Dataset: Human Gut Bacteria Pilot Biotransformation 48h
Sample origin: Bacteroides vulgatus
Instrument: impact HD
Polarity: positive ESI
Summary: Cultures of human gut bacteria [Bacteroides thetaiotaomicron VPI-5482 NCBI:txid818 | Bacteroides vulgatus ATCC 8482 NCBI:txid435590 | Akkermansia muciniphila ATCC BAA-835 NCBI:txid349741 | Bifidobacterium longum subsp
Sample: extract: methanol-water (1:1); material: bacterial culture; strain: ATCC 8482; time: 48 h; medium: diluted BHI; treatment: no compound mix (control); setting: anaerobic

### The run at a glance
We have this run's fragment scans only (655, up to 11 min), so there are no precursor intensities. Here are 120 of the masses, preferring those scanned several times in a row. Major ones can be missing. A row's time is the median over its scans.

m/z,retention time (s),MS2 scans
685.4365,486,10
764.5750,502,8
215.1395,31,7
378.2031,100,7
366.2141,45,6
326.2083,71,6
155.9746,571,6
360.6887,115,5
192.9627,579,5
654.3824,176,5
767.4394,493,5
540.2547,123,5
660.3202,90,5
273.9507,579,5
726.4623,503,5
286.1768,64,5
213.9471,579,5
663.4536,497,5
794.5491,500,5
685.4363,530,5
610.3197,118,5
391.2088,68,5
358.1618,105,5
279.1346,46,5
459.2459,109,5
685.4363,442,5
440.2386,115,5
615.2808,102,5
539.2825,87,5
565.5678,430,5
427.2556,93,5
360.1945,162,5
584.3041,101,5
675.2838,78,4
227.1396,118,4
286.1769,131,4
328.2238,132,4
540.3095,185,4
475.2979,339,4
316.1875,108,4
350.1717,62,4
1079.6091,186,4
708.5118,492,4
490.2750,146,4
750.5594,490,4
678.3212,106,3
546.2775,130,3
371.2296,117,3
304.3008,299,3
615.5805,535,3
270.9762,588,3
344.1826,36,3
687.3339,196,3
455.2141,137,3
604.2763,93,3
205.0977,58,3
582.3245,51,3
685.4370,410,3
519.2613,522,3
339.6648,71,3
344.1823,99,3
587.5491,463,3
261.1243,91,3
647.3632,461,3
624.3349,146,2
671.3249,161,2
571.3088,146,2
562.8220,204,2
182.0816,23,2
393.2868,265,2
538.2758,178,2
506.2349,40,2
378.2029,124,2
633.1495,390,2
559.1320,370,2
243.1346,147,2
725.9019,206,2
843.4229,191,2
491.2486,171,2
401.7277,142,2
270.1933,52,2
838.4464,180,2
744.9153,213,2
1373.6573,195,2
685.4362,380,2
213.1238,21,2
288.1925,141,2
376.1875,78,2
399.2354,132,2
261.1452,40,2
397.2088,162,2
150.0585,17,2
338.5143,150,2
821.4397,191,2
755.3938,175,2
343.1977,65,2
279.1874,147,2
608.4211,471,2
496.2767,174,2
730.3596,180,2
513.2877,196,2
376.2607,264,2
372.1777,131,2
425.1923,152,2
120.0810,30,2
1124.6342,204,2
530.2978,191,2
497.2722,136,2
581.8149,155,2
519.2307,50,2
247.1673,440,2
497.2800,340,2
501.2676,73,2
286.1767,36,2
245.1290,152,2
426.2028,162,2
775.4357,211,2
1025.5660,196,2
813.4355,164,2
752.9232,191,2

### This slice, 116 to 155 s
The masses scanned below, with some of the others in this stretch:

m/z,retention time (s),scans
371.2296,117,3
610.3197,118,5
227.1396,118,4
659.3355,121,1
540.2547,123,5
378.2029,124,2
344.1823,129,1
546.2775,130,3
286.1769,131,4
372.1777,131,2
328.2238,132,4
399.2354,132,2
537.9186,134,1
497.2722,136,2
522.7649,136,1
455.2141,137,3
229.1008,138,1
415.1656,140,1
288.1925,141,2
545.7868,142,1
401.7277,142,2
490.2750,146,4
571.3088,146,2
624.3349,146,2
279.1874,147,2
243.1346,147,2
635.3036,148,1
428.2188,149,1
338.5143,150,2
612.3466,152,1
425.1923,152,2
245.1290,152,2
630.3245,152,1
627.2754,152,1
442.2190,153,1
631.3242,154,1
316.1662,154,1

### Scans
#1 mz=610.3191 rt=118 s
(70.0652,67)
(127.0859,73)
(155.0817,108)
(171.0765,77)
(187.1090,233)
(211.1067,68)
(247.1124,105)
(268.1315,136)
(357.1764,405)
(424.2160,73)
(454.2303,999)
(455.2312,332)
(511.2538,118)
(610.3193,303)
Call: Ion formula probably C27H44N7O9+. (p = 0.70).
Annotated peaks:
  610.3193 = precursor
  511.2538 = C22H35N6O8+ loss of C5H9NO
  454.2303 = C20H32N5O7+
  424.2160 = C14H30N7O8+
  268.1315 = C13H14N7+
  247.1124 = C18H15O+
  187.1090 = C8H15N2O3+
  171.0765 = C7H11N2O3+
  155.0817 = C7H11N2O2+
  70.0652 = C4H8N+

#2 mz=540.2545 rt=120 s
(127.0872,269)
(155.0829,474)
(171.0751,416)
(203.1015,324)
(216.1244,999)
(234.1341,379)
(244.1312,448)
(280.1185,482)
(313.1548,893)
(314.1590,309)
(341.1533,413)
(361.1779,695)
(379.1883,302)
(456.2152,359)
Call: Ion C25H38N3O10+, likely [M+H]+ of C25H37N3O10; structure open. (p = 0.86).
Annotated peaks:
  456.2152 = C24H30N3O6+
  379.1883 = C19H27N2O6+
  361.1779 = C19H25N2O5+
  313.1548 = C18H21N2O3+
  280.1185 = C14H18NO5+
  234.1341 = C10H20NO5+
  216.1244 = C10H18NO4+
  127.0872 = C6H11N2O+
Structure candidates for C25H37N3O10 [M+H]+, most likely first:
  CC(C)C(NCC(=O)C(O)C(O)C(O)CO)C(=O)NC(Cc1ccc(O)cc1)C(=O)N1CCCC1C(=O)O (in silico) (0.17)
  CC(C)C(NC(=O)C(Cc1ccc(O)cc1)NCC(=O)C(O)C(O)C(O)CO)C(=O)N1CCCC1C(=O)O (in silico) (0.04)
  none of these (0.79)

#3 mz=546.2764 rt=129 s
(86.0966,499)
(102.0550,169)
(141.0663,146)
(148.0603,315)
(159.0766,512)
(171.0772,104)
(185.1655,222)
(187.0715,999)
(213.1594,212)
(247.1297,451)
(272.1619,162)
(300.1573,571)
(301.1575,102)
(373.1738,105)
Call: Ion C23H40N5O10+, likely [M+H]+ of C23H39N5O10; structure open. (p = 0.98).
Annotated peaks:
  373.1738 = C15H25N4O7+
  300.1573 = C13H22N3O5+
  272.1619 = C12H22N3O4+
  247.1297 = C10H19N2O5+
  213.1594 = C11H21N2O2+
  187.0715 = C7H11N2O4+
  185.1655 = C10H21N2O+
  171.0772 = C7H11N2O3+
  159.0766 = C6H11N2O3+
  148.0603 = C5H10NO4+
  141.0663 = C6H9N2O2+
  102.0550 = C4H8NO2+
  86.0966 = C5H12N+

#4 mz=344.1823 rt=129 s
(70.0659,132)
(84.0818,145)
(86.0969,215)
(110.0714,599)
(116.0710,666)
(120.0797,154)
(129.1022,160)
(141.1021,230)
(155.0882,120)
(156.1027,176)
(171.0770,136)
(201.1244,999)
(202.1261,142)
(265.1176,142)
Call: Composition C15H26N3O6+; not identified further. May be an in-source fragment. (p = 0.99).
Annotated peaks:
  265.1176 = C13H17N2O4+
  201.1244 = C9H17N2O3+
  171.0770 = C7H11N2O3+
  156.1027 = C8H14NO2+
  141.1021 = C7H13N2O+
  129.1022 = C6H13N2O+
  116.0710 = C5H10NO2+
  110.0714 = C5H8N3+
  86.0969 = C5H12N+
  84.0818 = C5H10N+
  70.0659 = C4H8N+

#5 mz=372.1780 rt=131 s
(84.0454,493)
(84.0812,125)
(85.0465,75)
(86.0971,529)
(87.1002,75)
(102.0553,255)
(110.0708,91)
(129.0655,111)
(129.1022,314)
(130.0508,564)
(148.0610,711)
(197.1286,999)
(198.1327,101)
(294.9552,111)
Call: Ion C16H26N3O7+, likely [M+H]+ of C16H25N3O7; structure open. (p = 0.90).
Annotated peaks:
  197.1286 = C10H17N2O2+
  148.0610 = C5H10NO4+
  130.0508 = C5H8NO3+
  129.1022 = C6H13N2O+
  129.0655 = C5H9N2O2+
  110.0708 = C5H8N3+
  102.0553 = C4H8NO2+
  86.0971 = C5H12N+
  84.0812 = C5H10N+
  84.0454 = C4H6NO+
Structure candidates, most likely first:
  CC(C)CC(NC(=O)C1CCC(=O)N1)C(=O)NC(CCC(=O)O)C(=O)O as [M+H]+ (in silico) (0.15)
  Glu-Leu-Glu, CC(C)CC(NC(=O)C(N)CCC(=O)O)C(=O)NC(CCC(=O)O)C(=O)O as [M+H-H2O]+ (0.10)
  none of these (0.75)

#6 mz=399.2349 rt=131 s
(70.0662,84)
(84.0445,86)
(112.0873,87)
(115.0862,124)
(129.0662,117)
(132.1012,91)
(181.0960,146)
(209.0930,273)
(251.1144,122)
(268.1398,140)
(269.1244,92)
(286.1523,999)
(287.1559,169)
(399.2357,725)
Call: Ion C17H31N6O5+, likely [M+H]+ of C17H30N6O5; structure open. (p = 0.78).
Annotated peaks:
  399.2357 = precursor
  286.1523 = C11H20N5O4+
  269.1244 = C11H17N4O4+
  268.1398 = C11H18N5O3+
  251.1144 = C11H15N4O3+
  209.0930 = C10H13N2O3+
  129.0662 = C5H9N2O2+
  115.0862 = C5H11N2O+
  112.0873 = C5H10N3+
  84.0445 = C4H6NO+
  70.0662 = C4H8N+

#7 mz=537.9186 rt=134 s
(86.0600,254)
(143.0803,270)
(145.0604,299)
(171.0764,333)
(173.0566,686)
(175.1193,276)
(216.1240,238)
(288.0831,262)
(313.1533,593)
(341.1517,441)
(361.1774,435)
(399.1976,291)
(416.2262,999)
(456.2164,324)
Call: Fragments with one fitting formula: 171.0764 C7H11N2O3+, 145.0604 C5H9N2O3+, 86.0600 C4H8NO+. No confident formula. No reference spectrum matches.

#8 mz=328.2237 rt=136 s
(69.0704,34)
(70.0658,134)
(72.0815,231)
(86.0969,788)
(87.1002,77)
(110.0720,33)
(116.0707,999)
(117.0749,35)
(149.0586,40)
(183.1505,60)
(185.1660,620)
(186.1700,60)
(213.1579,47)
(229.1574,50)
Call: Ion C16H30N3O4+, likely [M+H]+ of C16H29N3O4; structure open. (p = 0.98). Likely class: Carboxylic acids and derivatives.
Annotated peaks:
  185.1660 = C10H21N2O+
  183.1505 = C10H19N2O+
  116.0707 = C5H10NO2+
  86.0969 = C5H12N+
  72.0815 = C4H10N+
  70.0658 = C4H8N+
Structure candidates for C16H29N3O4 [M+H]+, most likely first:
  Ile-Val-Pro, CCC(C)C(N)C(=O)NC(C(=O)N1CCCC1C(=O)O)C(C)C (0.10)
  Val-Ile-Pro, CCC(C)C(NC(=O)C(N)C(C)C)C(=O)N1CCCC1C(=O)O (0.08)
  Leu-Val-Pro, CC(C)CC(N)C(=O)NC(C(=O)N1CCCC1C(=O)O)C(C)C (0.06)
  Val-Leu-Pro, CC(C)CC(NC(=O)C(N)C(C)C)C(=O)N1CCCC1C(=O)O (0.04)
  none of these (0.72)

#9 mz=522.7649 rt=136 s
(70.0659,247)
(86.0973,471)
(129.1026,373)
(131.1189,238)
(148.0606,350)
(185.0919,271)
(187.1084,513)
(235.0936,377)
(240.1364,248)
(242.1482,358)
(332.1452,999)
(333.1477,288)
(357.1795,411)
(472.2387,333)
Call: Fragments with one fitting formula: 131.1189 C6H15N2O+, 86.0973 C5H12N+, 70.0659 C4H8N+. Often a marker: 86.0973 (leucine or isoleucine immonium), 70.0659 (proline immonium); isomers are possible. No confident formula. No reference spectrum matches.

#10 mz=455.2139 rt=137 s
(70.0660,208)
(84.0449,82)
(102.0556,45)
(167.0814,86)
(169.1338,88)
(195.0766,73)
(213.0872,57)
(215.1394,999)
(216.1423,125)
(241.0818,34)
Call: Composition C20H31N4O8+; not identified further. (p = 0.99).
Annotated peaks:
  215.1394 = C10H19N2O3+
  213.0872 = C9H13N2O4+
  195.0766 = C9H11N2O3+
  169.1338 = C9H17N2O+
  167.0814 = C8H11N2O2+
  102.0556 = C4H8NO2+
  84.0449 = C4H6NO+
  70.0660 = C4H8N+

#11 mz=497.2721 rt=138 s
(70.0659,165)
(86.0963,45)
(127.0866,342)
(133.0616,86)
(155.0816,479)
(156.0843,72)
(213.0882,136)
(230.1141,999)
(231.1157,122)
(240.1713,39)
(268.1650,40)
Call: [M+H]+ of C22H36N6O7; a weak lead is CCC(C)C(NC(=O)C1CCCN1C(=O)CN)C(=O)N1CCCC1C(=O)NC(CC(N)=O)C(=O)O or something close to it. (p = 0.52).
Annotated peaks:
  230.1141 = C9H16N3O4+
  155.0816 = C7H11N2O2+
  133.0616 = C4H9N2O3+
  127.0866 = C6H11N2O+
  86.0963 = C5H12N+
  70.0659 = C4H8N+

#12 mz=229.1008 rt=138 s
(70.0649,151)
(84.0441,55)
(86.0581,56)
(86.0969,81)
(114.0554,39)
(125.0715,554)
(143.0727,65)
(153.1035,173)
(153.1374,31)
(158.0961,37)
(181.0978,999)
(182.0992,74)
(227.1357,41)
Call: [M+H]+ of C10H16N2O2S; a weak lead is cyclo(methionylpropyl), CSCCC1NC(=O)C2CCCN2C1=O or something close to it. (p = 0.58).
Annotated peaks:
  181.0978 = C9H13N2O2+ loss of CH4S
  153.1035 = C8H13N2O+ loss of C2H4OS
  125.0715 = C6H9N2O+
  86.0969 = C5H12N+
  84.0441 = C4H6NO+
  70.0649 = C4H8N+

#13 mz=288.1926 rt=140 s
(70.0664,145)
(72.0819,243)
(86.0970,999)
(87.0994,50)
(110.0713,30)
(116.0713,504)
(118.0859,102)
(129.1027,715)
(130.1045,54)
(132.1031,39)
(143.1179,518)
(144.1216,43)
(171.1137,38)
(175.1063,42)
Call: Ion C13H26N3O4+, likely [M+H]+ of C13H25N3O4; structure open. (p = 0.97).
Annotated peaks:
  143.1179 = C7H15N2O+
  129.1027 = C6H13N2O+
  118.0859 = C5H12NO2+
  116.0713 = C5H10NO2+
  86.0970 = C5H12N+
  72.0819 = C4H10N+
Structure candidates for C13H25N3O4 [M+H]+, most likely first:
  Gly-Ile-Val, CCC(C)C(NC(=O)CN)C(=O)NC(C(=O)O)C(C)C (0.07)
  Gly-Val-Ile, CCC(C)C(NC(=O)C(NC(=O)CN)C(C)C)C(=O)O (0.06)
  none of these (0.87)

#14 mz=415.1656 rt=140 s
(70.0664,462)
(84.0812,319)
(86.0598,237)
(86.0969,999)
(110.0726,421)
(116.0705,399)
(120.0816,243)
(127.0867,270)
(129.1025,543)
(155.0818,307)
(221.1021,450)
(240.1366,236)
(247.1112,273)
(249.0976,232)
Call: Fragments with one fitting formula: 120.0816 C8H10N+, 116.0705 C5H10NO2+, 86.0969 C5H12N+, 86.0598 C4H8NO+, 84.0812 C5H10N+. Often a marker: 120.0816 (phenylalanine immonium), 86.0969 (leucine or isoleucine immonium), 84.0812 (lysine or pipecolate immonium); isomers are possible. No confident formula. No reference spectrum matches.

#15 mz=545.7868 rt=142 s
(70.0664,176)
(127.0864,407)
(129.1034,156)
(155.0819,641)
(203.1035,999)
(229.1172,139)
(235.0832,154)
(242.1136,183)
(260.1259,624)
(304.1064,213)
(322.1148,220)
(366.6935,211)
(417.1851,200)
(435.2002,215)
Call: Fragments with one fitting formula: 129.1034 C6H13N2O+. No confident formula. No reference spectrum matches.

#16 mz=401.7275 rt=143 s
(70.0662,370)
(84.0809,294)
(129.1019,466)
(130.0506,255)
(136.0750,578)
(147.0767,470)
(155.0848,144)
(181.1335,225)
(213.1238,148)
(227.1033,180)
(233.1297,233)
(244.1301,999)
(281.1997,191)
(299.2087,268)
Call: Fragments with one fitting formula: 147.0767 C5H11N2O3+, 130.0506 C5H8NO3+, 84.0809 C5H10N+, 70.0662 C4H8N+. Often a marker: 84.0809 (lysine or pipecolate immonium), 70.0662 (proline immonium); isomers are possible. No confident formula. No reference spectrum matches.

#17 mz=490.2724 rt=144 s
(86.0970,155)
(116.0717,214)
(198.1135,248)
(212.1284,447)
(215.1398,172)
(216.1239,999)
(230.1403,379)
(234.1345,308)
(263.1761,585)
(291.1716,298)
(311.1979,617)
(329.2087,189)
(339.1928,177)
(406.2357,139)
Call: Fragments with one fitting formula: 116.0717 C5H10NO2+, 86.0970 C5H12N+. Often a marker: 86.0970 (leucine or isoleucine immonium); isomers are possible. No confident formula. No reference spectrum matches.

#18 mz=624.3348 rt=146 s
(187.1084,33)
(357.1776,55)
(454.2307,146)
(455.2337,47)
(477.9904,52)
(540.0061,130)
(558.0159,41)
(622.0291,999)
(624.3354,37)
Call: Ion formula probably C28H46N7O9+. Much of the strong signal is not assigned to this ion.

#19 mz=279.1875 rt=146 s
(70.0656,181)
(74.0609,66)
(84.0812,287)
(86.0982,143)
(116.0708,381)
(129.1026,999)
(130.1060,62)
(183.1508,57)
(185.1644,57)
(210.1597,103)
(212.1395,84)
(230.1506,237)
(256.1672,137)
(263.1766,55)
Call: Fragments with one fitting formula: 84.0812 C5H10N+, 74.0609 C3H8NO+, 70.0656 C4H8N+. Often a marker: 84.0812 (lysine or pipecolate immonium), 70.0656 (proline immonium); isomers are possible. No confident formula. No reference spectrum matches.

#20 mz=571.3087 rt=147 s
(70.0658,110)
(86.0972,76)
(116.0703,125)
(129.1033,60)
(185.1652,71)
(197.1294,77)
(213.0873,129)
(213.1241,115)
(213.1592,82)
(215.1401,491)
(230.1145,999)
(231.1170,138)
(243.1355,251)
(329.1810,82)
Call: Ion formula probably C25H43N6O9+. (p = 0.57).
Annotated peaks:
  230.1145 = C9H16N3O4+
  215.1401 = C10H19N2O3+
  213.1241 = C10H17N2O3+
  213.0873 = C9H13N2O4+
  197.1294 = C10H17N2O2+
  185.1652 = C10H21N2O+
  129.1033 = C6H13N2O+
  116.0703 = C5H10NO2+
  86.0972 = C5H12N+
  70.0658 = C4H8N+
Structure candidates for C25H42N6O9 [M+H]+, most likely first:
  CCC(C)C(NC(=O)C(N)CCC(=O)O)C(=O)NC(C(=O)N1CCCC1C(=O)NC(CC(N)=O)C(=O)O)C(C)C (0.29)
  none of these (0.71)

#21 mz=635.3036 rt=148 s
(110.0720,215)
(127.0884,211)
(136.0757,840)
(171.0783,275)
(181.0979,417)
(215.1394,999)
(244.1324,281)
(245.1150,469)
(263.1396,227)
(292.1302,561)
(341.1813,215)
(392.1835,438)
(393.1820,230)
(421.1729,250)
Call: Ion formula probably C29H43N6O10+. (p = 0.70).
Annotated peaks:
  421.1729 = C19H25N4O7+
  393.1820 = C23H25N2O4+
  392.1835 = C19H26N3O6+
  292.1302 = C14H18N3O4+
  263.1396 = C14H19N2O3+
  215.1394 = C10H19N2O3+
  181.0979 = C9H13N2O2+
  136.0757 = C8H10NO+
  110.0720 = C5H8N3+

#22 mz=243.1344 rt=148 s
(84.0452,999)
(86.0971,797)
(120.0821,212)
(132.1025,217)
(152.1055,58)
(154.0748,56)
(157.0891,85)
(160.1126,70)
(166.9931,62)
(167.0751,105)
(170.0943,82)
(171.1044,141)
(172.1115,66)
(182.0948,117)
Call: Composition C11H19N2O4+; not identified further. (p = 1.00).
Annotated peaks:
  182.0948 = C10H14O3+•
  132.1025 = C6H14NO2+
  86.0971 = C5H12N+
  84.0452 = C4H6NO+

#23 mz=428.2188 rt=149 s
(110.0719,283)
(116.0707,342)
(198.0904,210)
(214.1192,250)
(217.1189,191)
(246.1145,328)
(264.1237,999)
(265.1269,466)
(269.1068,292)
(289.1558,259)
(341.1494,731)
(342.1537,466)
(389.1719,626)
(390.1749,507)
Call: Fragments with one fitting formula: 116.0707 C5H10NO2+. No confident formula. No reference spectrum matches.

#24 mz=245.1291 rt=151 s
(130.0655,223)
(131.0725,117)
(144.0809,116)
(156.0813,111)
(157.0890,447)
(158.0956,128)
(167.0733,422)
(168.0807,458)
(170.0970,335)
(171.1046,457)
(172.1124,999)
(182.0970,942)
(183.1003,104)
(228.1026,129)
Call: Composition C14H17N2O2+; not identified further. (p = 1.00).
Annotated peaks:
  228.1026 = C14H14NO2+ loss of NH3
  182.0970 = C13H12N+ loss of CH5NO2
  172.1124 = C12H14N+ loss of C2H3NO2
  171.1046 = C12H13N+•
  170.0970 = C12H12N+ loss of C2H5NO2
  168.0807 = C12H10N+ loss of C2H7NO2
  167.0733 = C12H9N+•
  157.0890 = C11H11N+•
  156.0813 = C11H10N+ loss of C3H7NO2
  144.0809 = C10H10N+
  131.0725 = C9H9N+•
  130.0655 = C9H8N+

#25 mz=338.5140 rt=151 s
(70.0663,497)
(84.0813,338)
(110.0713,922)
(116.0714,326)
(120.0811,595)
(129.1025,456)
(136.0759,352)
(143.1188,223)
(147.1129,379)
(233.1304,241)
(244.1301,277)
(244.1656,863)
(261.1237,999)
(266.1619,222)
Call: Fragments with one fitting formula: 120.0811 C8H10N+, 116.0714 C5H10NO2+, 110.0713 C5H8N3+, 84.0813 C5H10N+. Often a marker: 120.0811 (phenylalanine immonium), 110.0713 (histidine immonium), 84.0813 (lysine or pipecolate immonium); isomers are possible. No confident formula. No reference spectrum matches.

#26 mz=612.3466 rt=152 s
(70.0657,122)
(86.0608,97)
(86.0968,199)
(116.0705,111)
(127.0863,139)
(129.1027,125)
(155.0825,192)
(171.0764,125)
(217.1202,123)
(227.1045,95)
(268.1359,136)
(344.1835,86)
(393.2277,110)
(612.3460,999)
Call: Fragments with one fitting formula: 171.0764 C7H11N2O3+, 129.1027 C6H13N2O+, 116.0705 C5H10NO2+, 86.0968 C5H12N+, 86.0608 C4H8NO+, 70.0657 C4H8N+. Often a marker: 86.0968 (leucine or isoleucine immonium), 70.0657 (proline immonium); isomers are possible. No confident formula. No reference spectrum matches.

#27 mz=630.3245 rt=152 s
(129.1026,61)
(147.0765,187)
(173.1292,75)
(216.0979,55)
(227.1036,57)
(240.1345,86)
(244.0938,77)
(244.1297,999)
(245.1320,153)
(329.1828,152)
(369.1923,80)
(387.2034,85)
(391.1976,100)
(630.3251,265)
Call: Ion C30H44N7O8+, likely [M+H]+ of C30H43N7O8; structure open. (p = 0.96).
Annotated peaks:
  630.3251 = precursor
  391.1976 = C19H27N4O5+
  329.1828 = C14H25N4O5+
  244.1297 = C10H18N3O4+
  240.1345 = C11H18N3O3+
  216.0979 = C8H14N3O4+
  173.1292 = C8H17N2O2+
  147.0765 = C5H11N2O3+
  129.1026 = C6H13N2O+
Structure candidates for C30H43N7O8 [M+H]+, most likely first:
  NCCCCC(NC(=O)C1CCC(=O)N1)C(=O)NC(Cc1ccccc1)C(=O)N1CCCC1C(=O)NC(CCC(N)=O)C(=O)O (in silico) (0.23)
  none of these (0.77)

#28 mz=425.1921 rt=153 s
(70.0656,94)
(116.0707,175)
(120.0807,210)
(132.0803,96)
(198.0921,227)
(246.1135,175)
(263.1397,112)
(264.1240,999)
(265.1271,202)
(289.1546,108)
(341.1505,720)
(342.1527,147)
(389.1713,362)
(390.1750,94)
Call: Ion C20H29N2O8+, likely [M+H]+ of C20H28N2O8; structure open. (p = 0.98).
Annotated peaks:
  389.1713 = C20H25N2O6+ loss of 2 H2O
  341.1505 = C19H21N2O4+
  289.1546 = C16H21N2O3+
  264.1240 = C14H18NO4+
  263.1397 = C14H19N2O3+
  246.1135 = C14H16NO3+
  198.0921 = C13H12NO+
  132.0803 = C9H10N+
  120.0807 = C8H10N+
  116.0707 = C5H10NO2+
  70.0656 = C4H8N+
Structure candidates for C20H28N2O8 [M+H]+, most likely first:
  O=C(CNC(Cc1ccccc1)C(=O)N1CCCC1C(=O)O)C(O)C(O)C(O)CO (in silico) (0.19)
  O=C(O)C1CCCN1C(=O)C(Cc1ccccc1)NCC1(O)OC(CO)C(O)C1O (in silico) (0.04)
  none of these (0.77)

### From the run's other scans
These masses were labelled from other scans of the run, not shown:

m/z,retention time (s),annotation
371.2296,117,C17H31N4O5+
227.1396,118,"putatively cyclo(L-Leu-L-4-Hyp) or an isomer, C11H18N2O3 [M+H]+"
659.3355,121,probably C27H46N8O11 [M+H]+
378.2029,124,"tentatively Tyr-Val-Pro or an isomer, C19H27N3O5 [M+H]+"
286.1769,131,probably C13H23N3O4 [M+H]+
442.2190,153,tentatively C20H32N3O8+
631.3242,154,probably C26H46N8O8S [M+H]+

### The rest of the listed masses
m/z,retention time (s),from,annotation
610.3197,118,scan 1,tentatively C27H44N7O9+
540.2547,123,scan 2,probably C25H37N3O10 [M+H]+
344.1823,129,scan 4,C15H26N3O6+
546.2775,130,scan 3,probably C23H39N5O10 [M+H]+
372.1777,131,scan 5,probably C16H25N3O7 [M+H]+
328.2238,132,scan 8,probably C16H29N3O4 [M+H]+
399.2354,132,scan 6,probably C17H30N6O5 [M+H]+
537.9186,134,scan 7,unknown
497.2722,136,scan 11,"tentatively CCC(C)C(NC(=O)C1CCCN1C(=O)CN)C(=O)N1CCCC1C(=O)NC(CC(N)=O)C(=O)O or an isomer, C22H36N6O7 [M+H]+"
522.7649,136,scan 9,unknown
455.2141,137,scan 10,C20H31N4O8+
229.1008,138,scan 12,"tentatively cyclo(methionylpropyl) or an isomer, C10H16N2O2S [M+H]+"
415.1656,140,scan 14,unknown
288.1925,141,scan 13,probably C13H25N3O4 [M+H]+
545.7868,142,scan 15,unknown
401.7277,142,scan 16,unknown
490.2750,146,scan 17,unknown
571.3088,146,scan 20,tentatively C25H43N6O9+
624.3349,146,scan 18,tentatively C28H46N7O9+ (the spectrum may be mixed)
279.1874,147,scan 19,unknown
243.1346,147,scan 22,C11H19N2O4+
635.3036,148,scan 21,tentatively C29H43N6O10+
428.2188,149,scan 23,unknown
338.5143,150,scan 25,unknown
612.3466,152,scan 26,unknown
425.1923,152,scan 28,probably C20H28N2O8 [M+H]+
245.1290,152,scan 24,C14H17N2O2+
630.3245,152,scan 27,probably C30H43N7O8 [M+H]+
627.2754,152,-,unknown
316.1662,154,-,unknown